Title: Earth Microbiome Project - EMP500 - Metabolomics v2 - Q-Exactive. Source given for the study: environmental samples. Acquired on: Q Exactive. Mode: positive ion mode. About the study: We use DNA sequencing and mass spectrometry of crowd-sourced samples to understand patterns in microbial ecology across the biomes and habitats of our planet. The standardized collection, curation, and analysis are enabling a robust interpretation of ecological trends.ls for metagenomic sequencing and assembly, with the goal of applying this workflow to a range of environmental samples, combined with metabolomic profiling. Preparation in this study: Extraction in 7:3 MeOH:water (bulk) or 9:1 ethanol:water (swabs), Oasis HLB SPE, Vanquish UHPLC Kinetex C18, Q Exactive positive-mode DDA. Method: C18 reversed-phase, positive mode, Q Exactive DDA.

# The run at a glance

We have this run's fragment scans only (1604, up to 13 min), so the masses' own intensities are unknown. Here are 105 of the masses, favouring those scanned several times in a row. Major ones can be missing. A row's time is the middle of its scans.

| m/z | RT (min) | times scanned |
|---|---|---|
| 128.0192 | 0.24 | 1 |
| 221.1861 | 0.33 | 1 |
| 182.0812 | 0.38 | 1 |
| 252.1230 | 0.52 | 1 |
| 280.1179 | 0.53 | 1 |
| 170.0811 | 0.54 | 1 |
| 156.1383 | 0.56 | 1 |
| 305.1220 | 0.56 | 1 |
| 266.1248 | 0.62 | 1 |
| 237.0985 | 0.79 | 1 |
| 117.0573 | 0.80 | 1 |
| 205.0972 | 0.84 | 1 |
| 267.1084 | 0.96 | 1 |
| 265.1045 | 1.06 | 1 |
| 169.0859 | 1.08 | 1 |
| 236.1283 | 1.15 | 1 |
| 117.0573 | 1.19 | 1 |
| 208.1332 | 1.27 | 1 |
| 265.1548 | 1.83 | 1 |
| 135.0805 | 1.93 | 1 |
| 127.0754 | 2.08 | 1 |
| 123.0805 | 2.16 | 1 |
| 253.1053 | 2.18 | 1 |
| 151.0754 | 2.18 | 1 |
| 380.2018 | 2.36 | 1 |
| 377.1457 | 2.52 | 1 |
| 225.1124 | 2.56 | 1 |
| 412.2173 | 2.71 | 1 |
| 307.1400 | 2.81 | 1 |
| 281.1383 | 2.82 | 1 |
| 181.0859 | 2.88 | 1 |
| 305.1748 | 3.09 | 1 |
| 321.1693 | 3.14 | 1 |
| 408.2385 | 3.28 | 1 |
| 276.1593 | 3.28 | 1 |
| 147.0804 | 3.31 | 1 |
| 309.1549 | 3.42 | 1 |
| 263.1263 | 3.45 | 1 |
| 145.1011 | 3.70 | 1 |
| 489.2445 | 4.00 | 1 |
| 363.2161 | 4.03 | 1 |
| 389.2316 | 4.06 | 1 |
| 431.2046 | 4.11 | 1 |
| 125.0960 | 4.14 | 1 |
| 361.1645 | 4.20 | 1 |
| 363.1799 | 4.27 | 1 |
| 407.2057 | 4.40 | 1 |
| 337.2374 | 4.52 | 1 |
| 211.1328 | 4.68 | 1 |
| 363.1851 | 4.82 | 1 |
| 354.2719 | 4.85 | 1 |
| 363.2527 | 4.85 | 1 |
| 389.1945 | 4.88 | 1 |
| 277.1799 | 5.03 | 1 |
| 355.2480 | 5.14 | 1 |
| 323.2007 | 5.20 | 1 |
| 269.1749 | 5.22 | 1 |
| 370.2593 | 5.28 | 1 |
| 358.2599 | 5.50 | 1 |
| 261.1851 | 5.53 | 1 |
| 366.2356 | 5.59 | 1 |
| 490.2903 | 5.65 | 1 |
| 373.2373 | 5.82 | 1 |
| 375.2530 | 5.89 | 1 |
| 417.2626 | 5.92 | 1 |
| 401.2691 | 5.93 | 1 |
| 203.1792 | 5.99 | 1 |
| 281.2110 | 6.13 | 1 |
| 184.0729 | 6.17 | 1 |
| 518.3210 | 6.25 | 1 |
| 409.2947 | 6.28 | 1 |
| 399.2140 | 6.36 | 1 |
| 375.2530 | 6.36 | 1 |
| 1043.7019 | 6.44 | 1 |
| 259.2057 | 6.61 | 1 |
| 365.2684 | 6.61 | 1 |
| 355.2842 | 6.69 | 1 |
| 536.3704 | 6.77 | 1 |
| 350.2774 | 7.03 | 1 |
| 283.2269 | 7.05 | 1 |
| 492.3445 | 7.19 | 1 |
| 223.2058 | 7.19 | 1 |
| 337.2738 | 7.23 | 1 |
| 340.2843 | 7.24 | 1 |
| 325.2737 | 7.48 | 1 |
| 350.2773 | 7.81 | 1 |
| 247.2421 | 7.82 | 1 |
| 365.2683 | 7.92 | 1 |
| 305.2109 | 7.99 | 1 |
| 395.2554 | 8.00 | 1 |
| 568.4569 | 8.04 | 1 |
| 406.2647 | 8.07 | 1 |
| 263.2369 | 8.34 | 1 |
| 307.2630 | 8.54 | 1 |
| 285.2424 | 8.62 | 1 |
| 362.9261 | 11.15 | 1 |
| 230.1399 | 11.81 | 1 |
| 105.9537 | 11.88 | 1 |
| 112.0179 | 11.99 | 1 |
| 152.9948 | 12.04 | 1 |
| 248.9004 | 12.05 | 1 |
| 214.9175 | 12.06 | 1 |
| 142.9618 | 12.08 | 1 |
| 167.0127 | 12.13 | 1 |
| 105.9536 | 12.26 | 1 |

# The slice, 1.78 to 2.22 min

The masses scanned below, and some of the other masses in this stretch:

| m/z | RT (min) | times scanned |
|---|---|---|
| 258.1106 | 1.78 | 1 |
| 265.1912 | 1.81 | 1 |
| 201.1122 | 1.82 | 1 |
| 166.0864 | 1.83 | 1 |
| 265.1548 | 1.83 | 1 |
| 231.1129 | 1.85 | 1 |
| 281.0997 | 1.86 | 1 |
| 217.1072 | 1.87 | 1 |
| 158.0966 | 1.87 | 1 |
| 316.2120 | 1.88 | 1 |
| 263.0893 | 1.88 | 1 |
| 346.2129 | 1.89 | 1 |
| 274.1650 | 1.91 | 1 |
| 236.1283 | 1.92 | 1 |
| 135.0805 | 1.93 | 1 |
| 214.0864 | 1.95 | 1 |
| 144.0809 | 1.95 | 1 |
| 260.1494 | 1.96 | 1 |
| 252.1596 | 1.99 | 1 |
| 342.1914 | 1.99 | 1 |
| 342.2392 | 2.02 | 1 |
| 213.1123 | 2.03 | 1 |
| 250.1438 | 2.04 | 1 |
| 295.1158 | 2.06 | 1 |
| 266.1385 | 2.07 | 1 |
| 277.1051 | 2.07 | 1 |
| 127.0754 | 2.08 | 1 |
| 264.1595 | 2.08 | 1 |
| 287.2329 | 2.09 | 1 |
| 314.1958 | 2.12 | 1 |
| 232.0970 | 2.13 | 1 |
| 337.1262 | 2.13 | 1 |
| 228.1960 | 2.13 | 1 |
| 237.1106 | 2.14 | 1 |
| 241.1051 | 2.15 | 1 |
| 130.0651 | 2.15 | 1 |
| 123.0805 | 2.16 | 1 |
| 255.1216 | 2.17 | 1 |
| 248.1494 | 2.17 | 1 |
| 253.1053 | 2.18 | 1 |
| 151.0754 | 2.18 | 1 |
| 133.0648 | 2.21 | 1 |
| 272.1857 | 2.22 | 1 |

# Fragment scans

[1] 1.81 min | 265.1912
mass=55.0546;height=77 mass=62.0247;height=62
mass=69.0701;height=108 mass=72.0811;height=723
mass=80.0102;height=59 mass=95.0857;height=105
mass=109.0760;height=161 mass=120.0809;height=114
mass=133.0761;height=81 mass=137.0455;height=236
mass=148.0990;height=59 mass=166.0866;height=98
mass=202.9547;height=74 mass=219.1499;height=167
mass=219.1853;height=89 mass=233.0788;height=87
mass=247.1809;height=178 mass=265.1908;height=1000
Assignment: Best ion formula, uncertain: C15H25N2O2+. Confidence 0.89.
Fragment ions:
  m/z 55.0546 C4H7+
  m/z 69.0701 C5H9+
  m/z 72.0811 C4H10N+
  m/z 95.0857 C7H11+
  m/z 109.0760 C6H9N2+
  m/z 120.0809 C8H10N+
  m/z 133.0761 C8H9N2+
  m/z 166.0866 C9H12NO2+ loss of C6H13N
  m/z 219.1499 C13H19N2O+ loss of C2H6O
  m/z 219.1853 C14H23N2+ loss of CH2O2
  m/z 247.1809 C15H23N2O+ loss of H2O
  m/z 265.1908 C15H25N2O2+ (precursor)

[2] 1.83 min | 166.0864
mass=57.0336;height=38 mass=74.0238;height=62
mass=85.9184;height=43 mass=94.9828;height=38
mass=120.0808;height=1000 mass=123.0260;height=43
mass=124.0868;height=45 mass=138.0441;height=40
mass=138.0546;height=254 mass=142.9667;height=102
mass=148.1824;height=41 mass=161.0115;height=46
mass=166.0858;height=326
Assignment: Ion formula C9H12NO2+; adduct and structure open. Possibly formed in the source. Confidence 1.00.
Fragment ions:
  m/z 74.0238 C2H4NO2+ loss of C7H8
  m/z 120.0808 C8H10N+ loss of CH2O2
  m/z 138.0546 C7H8NO2+ loss of C2H4
  m/z 166.0858 C9H12NO2+ (precursor)

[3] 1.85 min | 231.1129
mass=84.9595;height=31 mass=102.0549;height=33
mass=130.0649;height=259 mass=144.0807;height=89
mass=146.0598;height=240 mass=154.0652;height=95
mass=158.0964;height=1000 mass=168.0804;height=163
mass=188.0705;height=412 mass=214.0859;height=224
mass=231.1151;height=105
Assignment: Tetrahydroharman-3-carboxylic acid, C13H14N2O2, [M+H]+, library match (level 2). SMILES c12c([nH]c3ccccc13)C(C)NC(C(=O)O)C2. Class: Alkaloids and derivatives / Harmala alkaloids.
Fragment ions:
  m/z 102.0549 C4H8NO2+
  m/z 130.0649 C9H8N+ indolylmethyl (quinolinium)
  m/z 144.0807 C10H10N+ loss of C3H5NO2
  m/z 146.0598 C9H8NO+ loss of C4H7NO
  m/z 154.0652 C11H8N+ loss of C2H7NO2
  m/z 158.0964 C11H12N+ loss of C2H3NO2
  m/z 168.0804 C12H10N+ loss of CH5NO2
  m/z 188.0705 C11H10NO2+ loss of C2H5N
  m/z 214.0859 C13H12NO2+ loss of NH3
  m/z 231.1151 C13H15N2O2+ (precursor)

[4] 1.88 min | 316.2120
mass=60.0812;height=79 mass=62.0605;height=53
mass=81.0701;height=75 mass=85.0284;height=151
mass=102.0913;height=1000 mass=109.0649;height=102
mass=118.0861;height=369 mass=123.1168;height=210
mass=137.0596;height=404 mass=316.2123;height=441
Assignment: Likely formula C16H29NO5 ([M+H]+, ion C16H30NO5+). Confidence 0.81.
Candidates for C16H29NO5 [M+H]+, with the chance of each:
  CC1(C)CC(OC(=O)CCCC(=O)O)CC(C)(C)N1CCO (in silico), p=0.05
  COC(=O)CCC(=O)OCCN1C(C)(C)CC(O)CC1(C)C, p=0.03
  COC(=O)CCC(=O)OC1CC(C)(C)N(CCO)C(C)(C)C1 (in silico), p=0.03
  not listed, p=0.89
Fragment ions:
  m/z 60.0812 C3H10N+
  m/z 62.0605 C2H8NO+
  m/z 81.0701 C6H9+
  m/z 85.0284 C4H5O2+
  m/z 102.0913 C5H12NO+
  m/z 109.0649 C7H9O+
  m/z 118.0861 C5H12NO2+
  m/z 123.1168 C9H15+
  m/z 137.0596 C8H9O2+
  m/z 316.2123 C16H30NO5+ (precursor)

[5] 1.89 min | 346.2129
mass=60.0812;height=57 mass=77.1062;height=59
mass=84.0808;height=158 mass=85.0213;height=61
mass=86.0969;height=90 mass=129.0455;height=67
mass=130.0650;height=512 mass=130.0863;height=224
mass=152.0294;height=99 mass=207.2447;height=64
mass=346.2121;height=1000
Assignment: Ranked ion formulas (unconfirmed): C19H28N3O3+, score 0.63. The first would be C19H27N3O3 as [M+H]+. Under C19H28N3O3+: assigned ions: 130.0863 C6H12NO2+, 130.0650 C9H8N+, 129.0455 C8H5N2+, 86.0969 C5H12N+, 84.0808 C5H10N+, 60.0812 C3H10N+.

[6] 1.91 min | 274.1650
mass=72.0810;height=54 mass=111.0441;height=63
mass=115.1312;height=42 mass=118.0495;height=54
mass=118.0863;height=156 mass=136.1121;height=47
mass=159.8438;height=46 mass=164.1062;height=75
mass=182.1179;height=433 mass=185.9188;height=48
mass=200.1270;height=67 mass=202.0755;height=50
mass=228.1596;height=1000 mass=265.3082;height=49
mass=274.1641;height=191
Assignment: Likely formula C13H23NO5 ([M+H]+, ion C13H24NO5+). Confidence 0.82. Class: Carboxylic acids and derivatives.
Fragment ions:
  m/z 72.0810 C4H10N+
  m/z 111.0441 C6H7O2+
  m/z 118.0495 C4H8NO3+
  m/z 118.0863 C5H12NO2+
  m/z 136.1121 C9H14N+
  m/z 164.1062 C10H14NO+
  m/z 182.1179 C10H16NO2+ loss of C3H8O3
  m/z 228.1596 C12H22NO3+ loss of CH2O2
  m/z 274.1641 C13H24NO5+ (precursor)

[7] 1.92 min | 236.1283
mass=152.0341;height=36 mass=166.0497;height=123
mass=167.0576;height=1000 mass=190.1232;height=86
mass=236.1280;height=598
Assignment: Ion formula C13H18NO3+; adduct and structure open. Confidence 0.92.
Fragment ions:
  m/z 166.0497 C8H8NO3+ loss of C5H10
  m/z 167.0576 C8H9NO3+•
  m/z 190.1232 C12H16NO+ loss of CH2O2
  m/z 236.1280 C13H18NO3+ (precursor)

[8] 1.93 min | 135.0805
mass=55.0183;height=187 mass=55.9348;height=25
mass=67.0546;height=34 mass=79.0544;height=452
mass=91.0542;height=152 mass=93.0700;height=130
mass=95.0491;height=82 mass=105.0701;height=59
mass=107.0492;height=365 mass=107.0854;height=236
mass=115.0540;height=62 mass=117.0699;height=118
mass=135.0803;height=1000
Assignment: Ion formula C9H11O+; adduct and structure open. Confidence 1.00.
Fragment ions:
  m/z 55.0183 C3H3O+ loss of C6H8
  m/z 67.0546 C5H7+ loss of C4H4O
  m/z 79.0544 C6H7+ loss of C3H4O
  m/z 91.0542 C7H7+ loss of C2H4O
  m/z 93.0700 C7H9+ loss of C2H2O
  m/z 95.0491 C6H7O+ loss of C3H4
  m/z 105.0701 C8H9+ loss of CH2O
  m/z 107.0492 C7H7O+ loss of C2H4
  m/z 107.0854 C8H11+ loss of CO
  m/z 117.0699 C9H9+ loss of H2O

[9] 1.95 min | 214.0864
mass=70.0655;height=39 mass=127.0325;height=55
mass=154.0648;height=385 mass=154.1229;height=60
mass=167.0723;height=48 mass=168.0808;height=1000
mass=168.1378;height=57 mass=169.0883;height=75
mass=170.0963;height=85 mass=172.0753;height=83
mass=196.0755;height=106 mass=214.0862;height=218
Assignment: Likely formula C13H11NO2 ([M+H]+, ion C13H12NO2+). Confidence 0.91.
Candidates for C13H11NO2 [M+H]+, with the chance of each:
  5-(1H-indol-3-yl)penta-2,4-dienoic acid, O=C(O)C=CC=Cc1c[nH]c2ccccc12, p=0.07
  2-(3H-pyrrolo[1,2-a]indol-3-yl)acetic acid, O=C(O)CC1C=Cn2c1cc1ccccc12, p=0.05
  not listed, p=0.88
Fragment ions:
  m/z 154.0648 C11H8N+ loss of C2H4O2
  m/z 168.0808 C12H10N+ loss of CH2O2
  m/z 170.0963 C12H12N+ loss of CO2
  m/z 172.0753 C11H10NO+ loss of C2H2O
  m/z 196.0755 C13H10NO+ loss of H2O
  m/z 214.0862 C13H12NO2+ (precursor)

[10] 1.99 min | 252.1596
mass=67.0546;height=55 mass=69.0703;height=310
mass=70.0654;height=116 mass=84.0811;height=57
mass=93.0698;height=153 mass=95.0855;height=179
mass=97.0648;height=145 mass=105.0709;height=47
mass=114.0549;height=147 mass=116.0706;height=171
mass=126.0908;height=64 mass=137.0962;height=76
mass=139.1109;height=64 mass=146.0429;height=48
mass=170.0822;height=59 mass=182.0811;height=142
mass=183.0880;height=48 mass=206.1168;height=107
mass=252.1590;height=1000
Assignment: Ion formula C14H22NO3+; adduct and structure open. Confidence 0.98.
Fragment ions:
  m/z 67.0546 C5H7+
  m/z 69.0703 C5H9+
  m/z 70.0654 C4H8N+
  m/z 84.0811 C5H10N+
  m/z 93.0698 C7H9+
  m/z 95.0855 C7H11+
  m/z 97.0648 C6H9O+
  m/z 114.0549 C5H8NO2+
  m/z 116.0706 C5H10NO2+
  m/z 126.0908 C7H12NO+
  m/z 137.0962 C9H13O+
  m/z 139.1109 C9H15O+
  m/z 182.0811 C9H12NO3+ loss of C5H10
  m/z 183.0880 C9H13NO3+•
  m/z 206.1168 C12H16NO2+ loss of C2H6O
  m/z 252.1590 C14H22NO3+ (precursor)

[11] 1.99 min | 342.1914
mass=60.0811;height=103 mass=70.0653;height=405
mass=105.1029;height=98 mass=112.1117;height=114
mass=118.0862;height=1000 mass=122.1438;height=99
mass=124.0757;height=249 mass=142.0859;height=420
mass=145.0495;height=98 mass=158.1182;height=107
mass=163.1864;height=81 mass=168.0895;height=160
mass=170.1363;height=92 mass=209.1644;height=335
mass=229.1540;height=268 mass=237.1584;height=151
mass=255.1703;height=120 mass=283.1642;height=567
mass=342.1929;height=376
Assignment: Low-mass fragments fit 145.0495 C6H9O4+, 142.0859 C7H12NO2+, 124.0757 C7H10NO+, 118.0862 C5H12NO2+, 112.1117 C7H14N+, 70.0653 C4H8N+, 60.0811 C3H10N+.

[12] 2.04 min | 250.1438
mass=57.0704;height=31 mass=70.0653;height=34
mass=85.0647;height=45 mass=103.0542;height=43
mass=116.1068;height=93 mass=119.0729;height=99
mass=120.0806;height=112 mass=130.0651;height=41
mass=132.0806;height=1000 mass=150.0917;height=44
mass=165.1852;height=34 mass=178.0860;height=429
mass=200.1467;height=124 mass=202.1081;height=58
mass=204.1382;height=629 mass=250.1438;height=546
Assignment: Ion formula C14H20NO3+; adduct and structure open. Confidence 1.00. Class: Carboxylic acids and derivatives.
Fragment ions:
  m/z 85.0647 C5H9O+
  m/z 103.0542 C8H7+
  m/z 116.1068 C6H14NO+
  m/z 120.0806 C8H10N+
  m/z 130.0651 C9H8N+
  m/z 132.0806 C9H10N+
  m/z 150.0917 C9H12NO+
  m/z 178.0860 C10H12NO2+ loss of C4H8O
  m/z 204.1382 C13H18NO+ loss of CH2O2
  m/z 250.1438 C14H20NO3+ (precursor)

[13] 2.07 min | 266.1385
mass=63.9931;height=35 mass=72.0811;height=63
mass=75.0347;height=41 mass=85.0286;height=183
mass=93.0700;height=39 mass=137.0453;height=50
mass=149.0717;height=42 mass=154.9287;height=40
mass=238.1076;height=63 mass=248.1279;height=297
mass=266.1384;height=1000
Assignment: Best ion formula, uncertain: C14H20NO4+. Confidence 0.81.
Fragment ions:
  m/z 72.0811 C4H10N+
  m/z 85.0286 C4H5O2+
  m/z 93.0700 C7H9+
  m/z 238.1076 C12H16NO4+ loss of C2H4
  m/z 248.1279 C14H18NO3+ loss of H2O
  m/z 266.1384 C14H20NO4+ (precursor)

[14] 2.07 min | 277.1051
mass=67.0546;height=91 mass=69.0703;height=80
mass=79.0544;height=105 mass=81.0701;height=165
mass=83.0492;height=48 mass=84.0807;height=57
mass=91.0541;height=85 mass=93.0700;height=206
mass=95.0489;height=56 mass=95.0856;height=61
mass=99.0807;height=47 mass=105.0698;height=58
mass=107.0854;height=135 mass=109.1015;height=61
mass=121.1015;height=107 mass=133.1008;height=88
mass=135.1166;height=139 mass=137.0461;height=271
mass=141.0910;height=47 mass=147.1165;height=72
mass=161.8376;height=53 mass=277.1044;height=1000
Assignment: Low-mass fragments fit 147.1165 C11H15+, 141.0910 C8H13O2+, 137.0461 C5H5N4O+, 135.1166 C10H15+, 109.1015 C8H13+, 107.0854 C8H11+, 105.0698 C8H9+, 99.0807 C6H11O+, 95.0856 C7H11+, 95.0489 C6H7O+, 93.0700 C7H9+, 91.0541 C7H7+, 84.0807 C5H10N+, 83.0492 C5H7O+, 81.0701 C6H9+, 79.0544 C6H7+, 69.0703 C5H9+, 67.0546 C5H7+.

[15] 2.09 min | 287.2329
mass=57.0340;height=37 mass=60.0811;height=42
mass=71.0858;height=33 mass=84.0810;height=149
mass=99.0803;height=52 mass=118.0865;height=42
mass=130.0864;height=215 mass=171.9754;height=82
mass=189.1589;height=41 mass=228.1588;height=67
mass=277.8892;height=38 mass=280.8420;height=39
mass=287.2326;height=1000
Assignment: Ion formula C15H31N2O3+; adduct and structure open. Confidence 1.00. Class: Carboxylic acids and derivatives.
Candidates for C15H31N2O3 [M]+, with the chance of each:
  CCCCCC(=O)NC(CCCC[N+](C)(C)C)C(=O)O (in silico), p=0.12
  not listed, p=0.88
Fragment ions:
  m/z 57.0340 C3H5O+
  m/z 60.0811 C3H10N+
  m/z 71.0858 C5H11+
  m/z 84.0810 C5H10N+
  m/z 99.0803 C6H11O+
  m/z 118.0865 C5H12NO2+
  m/z 130.0864 C6H12NO2+
  m/z 189.1589 C9H21N2O2+ loss of C6H10O
  m/z 228.1588 C12H22NO3+ loss of C3H9N
  m/z 287.2326 C15H31N2O3+ (precursor)

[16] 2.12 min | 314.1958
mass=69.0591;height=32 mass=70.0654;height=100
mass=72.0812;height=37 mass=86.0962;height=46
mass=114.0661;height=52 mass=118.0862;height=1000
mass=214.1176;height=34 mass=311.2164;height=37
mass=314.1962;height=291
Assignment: Best ion formula, uncertain: C16H28NO5+. The call may need more than this one scan. Confidence 0.60.

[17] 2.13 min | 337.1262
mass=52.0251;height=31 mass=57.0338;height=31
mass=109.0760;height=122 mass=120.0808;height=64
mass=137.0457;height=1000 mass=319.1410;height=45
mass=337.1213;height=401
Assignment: Low-mass fragments fit 137.0457 C5H5N4O+, 120.0808 C8H10N+, 109.0760 C6H9N2+.

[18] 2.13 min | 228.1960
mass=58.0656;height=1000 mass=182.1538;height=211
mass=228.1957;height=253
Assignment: Likely formula C13H25NO2 ([M+H]+, ion C13H26NO2+). Confidence 0.92.
Fragment ions:
  m/z 58.0656 C3H8N+
  m/z 182.1538 C11H20NO+ loss of C2H6O
  m/z 228.1957 C13H26NO2+ (precursor)

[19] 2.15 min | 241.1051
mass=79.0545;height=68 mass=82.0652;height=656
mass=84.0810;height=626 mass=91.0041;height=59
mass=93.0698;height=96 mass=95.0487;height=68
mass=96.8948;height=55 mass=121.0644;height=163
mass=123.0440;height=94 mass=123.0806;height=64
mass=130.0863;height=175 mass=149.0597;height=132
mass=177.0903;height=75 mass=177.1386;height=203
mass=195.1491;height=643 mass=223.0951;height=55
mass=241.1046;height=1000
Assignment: Low-mass fragments fit 130.0863 C6H12NO2+, 123.0440 C7H7O2+, 121.0644 C8H9O+, 95.0487 C6H7O+, 93.0698 C7H9+, 84.0810 C5H10N+, 82.0652 C5H8N+, 79.0545 C6H7+.

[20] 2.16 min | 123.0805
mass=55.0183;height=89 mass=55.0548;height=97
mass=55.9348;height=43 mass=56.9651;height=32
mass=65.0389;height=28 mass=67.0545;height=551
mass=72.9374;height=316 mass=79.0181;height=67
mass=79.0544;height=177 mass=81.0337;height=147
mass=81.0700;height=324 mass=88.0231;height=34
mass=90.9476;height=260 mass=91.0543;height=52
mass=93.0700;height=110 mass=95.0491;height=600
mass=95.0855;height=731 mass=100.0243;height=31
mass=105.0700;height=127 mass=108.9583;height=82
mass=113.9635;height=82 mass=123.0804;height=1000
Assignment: Ion formula C8H11O+; adduct and structure open. Confidence 1.00.
Fragment ions:
  m/z 55.0183 C3H3O+ loss of C5H8
  m/z 55.0548 C4H7+ loss of C4H4O
  m/z 67.0545 C5H7+ loss of C3H4O
  m/z 79.0181 C5H3O+ loss of C3H8
  m/z 79.0544 C6H7+ loss of C2H4O
  m/z 81.0337 C5H5O+ loss of C3H6
  m/z 81.0700 C6H9+ loss of C2H2O
  m/z 91.0543 C7H7+ loss of CH4O
  m/z 93.0700 C7H9+ loss of CH2O
  m/z 95.0491 C6H7O+ loss of C2H4
  m/z 95.0855 C7H11+ loss of CO
  m/z 105.0700 C8H9+ loss of H2O
  m/z 123.0804 C8H11O+ (precursor)

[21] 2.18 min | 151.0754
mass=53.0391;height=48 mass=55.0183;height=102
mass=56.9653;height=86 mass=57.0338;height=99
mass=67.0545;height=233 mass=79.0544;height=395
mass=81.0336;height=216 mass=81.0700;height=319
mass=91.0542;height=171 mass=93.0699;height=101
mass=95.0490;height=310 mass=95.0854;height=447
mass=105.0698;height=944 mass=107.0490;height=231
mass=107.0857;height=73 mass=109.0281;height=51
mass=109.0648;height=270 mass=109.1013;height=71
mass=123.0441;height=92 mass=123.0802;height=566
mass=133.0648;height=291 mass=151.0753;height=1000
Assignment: Ion formula C9H11O2+; adduct and structure open. Confidence 1.00.
Candidates for C9H12O3 [M+H-H2O]+, with the chance of each:
  4-(cyclopenten-1-yl)-4-oxobutanoic acid, O=C(O)CCC(=O)C1=CCCC1, p=0.12
  3-(4-oxocyclohex-2-en-1-yl)propanoic acid, O=C(O)CCC1C=CC(=O)CC1, p=0.08
  not listed, p=0.80
Fragment ions:
  m/z 53.0391 C4H5+ loss of C5H6O2
  m/z 55.0183 C3H3O+ loss of C6H8O
  m/z 57.0338 C3H5O+ loss of C6H6O
  m/z 67.0545 C5H7+ loss of C4H4O2
  m/z 79.0544 C6H7+ loss of C3H4O2
  m/z 81.0336 C5H5O+ loss of C4H6O
  m/z 81.0700 C6H9+ loss of C3H2O2
  m/z 91.0542 C7H7+ loss of C2H4O2
  m/z 93.0699 C7H9+ loss of C2H2O2
  m/z 95.0490 C6H7O+ loss of C3H4O
  m/z 95.0854 C7H11+ loss of C2O2
  m/z 105.0698 C8H9+ loss of CH2O2
  m/z 107.0490 C7H7O+ loss of C2H4O
  m/z 107.0857 C8H11+ loss of CO2
  m/z 109.0281 C6H5O2+ loss of C3H6
  m/z 109.0648 C7H9O+ loss of C2H2O
  m/z 123.0441 C7H7O2+ loss of C2H4
  m/z 123.0802 C8H11O+ loss of CO
  m/z 133.0648 C9H9O+ loss of H2O
  m/z 151.0753 C9H11O2+ (precursor)

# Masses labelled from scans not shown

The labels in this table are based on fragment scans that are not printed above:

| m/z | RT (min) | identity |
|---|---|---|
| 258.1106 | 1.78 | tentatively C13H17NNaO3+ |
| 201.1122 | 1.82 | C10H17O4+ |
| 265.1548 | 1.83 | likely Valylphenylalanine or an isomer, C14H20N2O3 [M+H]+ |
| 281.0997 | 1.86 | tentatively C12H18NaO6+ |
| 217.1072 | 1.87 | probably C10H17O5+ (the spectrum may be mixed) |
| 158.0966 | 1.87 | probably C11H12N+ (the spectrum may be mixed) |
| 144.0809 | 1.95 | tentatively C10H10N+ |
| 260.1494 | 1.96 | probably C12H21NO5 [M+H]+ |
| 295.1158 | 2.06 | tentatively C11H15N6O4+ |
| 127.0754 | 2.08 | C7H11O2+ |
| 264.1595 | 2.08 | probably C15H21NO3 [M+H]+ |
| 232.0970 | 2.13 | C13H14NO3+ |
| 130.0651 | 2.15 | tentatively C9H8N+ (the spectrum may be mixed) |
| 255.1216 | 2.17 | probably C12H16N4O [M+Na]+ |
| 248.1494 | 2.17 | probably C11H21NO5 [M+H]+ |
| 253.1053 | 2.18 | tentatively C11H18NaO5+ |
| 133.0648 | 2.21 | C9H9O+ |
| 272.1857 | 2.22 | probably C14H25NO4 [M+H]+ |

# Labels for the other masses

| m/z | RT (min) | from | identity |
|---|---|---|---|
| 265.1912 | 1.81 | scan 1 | tentatively C15H25N2O2+ |
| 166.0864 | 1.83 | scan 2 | C9H12NO2+ |
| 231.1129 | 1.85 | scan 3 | putatively Tetrahydroharman-3-carboxylic acid, C13H14N2O2 [M+H]+ |
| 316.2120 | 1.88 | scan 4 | probably C16H29NO5 [M+H]+ |
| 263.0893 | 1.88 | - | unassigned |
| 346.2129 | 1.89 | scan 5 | unassigned |
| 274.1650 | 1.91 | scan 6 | probably C13H23NO5 [M+H]+ |
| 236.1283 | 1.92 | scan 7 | C13H18NO3+ |
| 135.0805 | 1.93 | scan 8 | C9H11O+ |
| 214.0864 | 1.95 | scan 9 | probably C13H11NO2 [M+H]+ |
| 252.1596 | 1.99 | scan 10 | C14H22NO3+ |
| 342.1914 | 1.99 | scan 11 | unassigned |
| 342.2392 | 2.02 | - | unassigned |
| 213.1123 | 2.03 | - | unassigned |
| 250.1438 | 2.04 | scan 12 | C14H20NO3+ |
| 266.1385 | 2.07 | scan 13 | tentatively C14H20NO4+ |
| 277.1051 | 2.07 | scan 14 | unassigned |
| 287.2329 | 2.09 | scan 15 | C15H31N2O3+ |
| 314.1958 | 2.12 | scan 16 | tentatively C16H28NO5+ |
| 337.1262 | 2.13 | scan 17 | unassigned |
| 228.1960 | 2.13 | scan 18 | probably C13H25NO2 [M+H]+ |
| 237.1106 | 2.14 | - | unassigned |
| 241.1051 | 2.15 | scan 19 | unassigned |
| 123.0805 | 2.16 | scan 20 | C8H11O+ |
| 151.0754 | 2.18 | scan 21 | C9H11O2+ |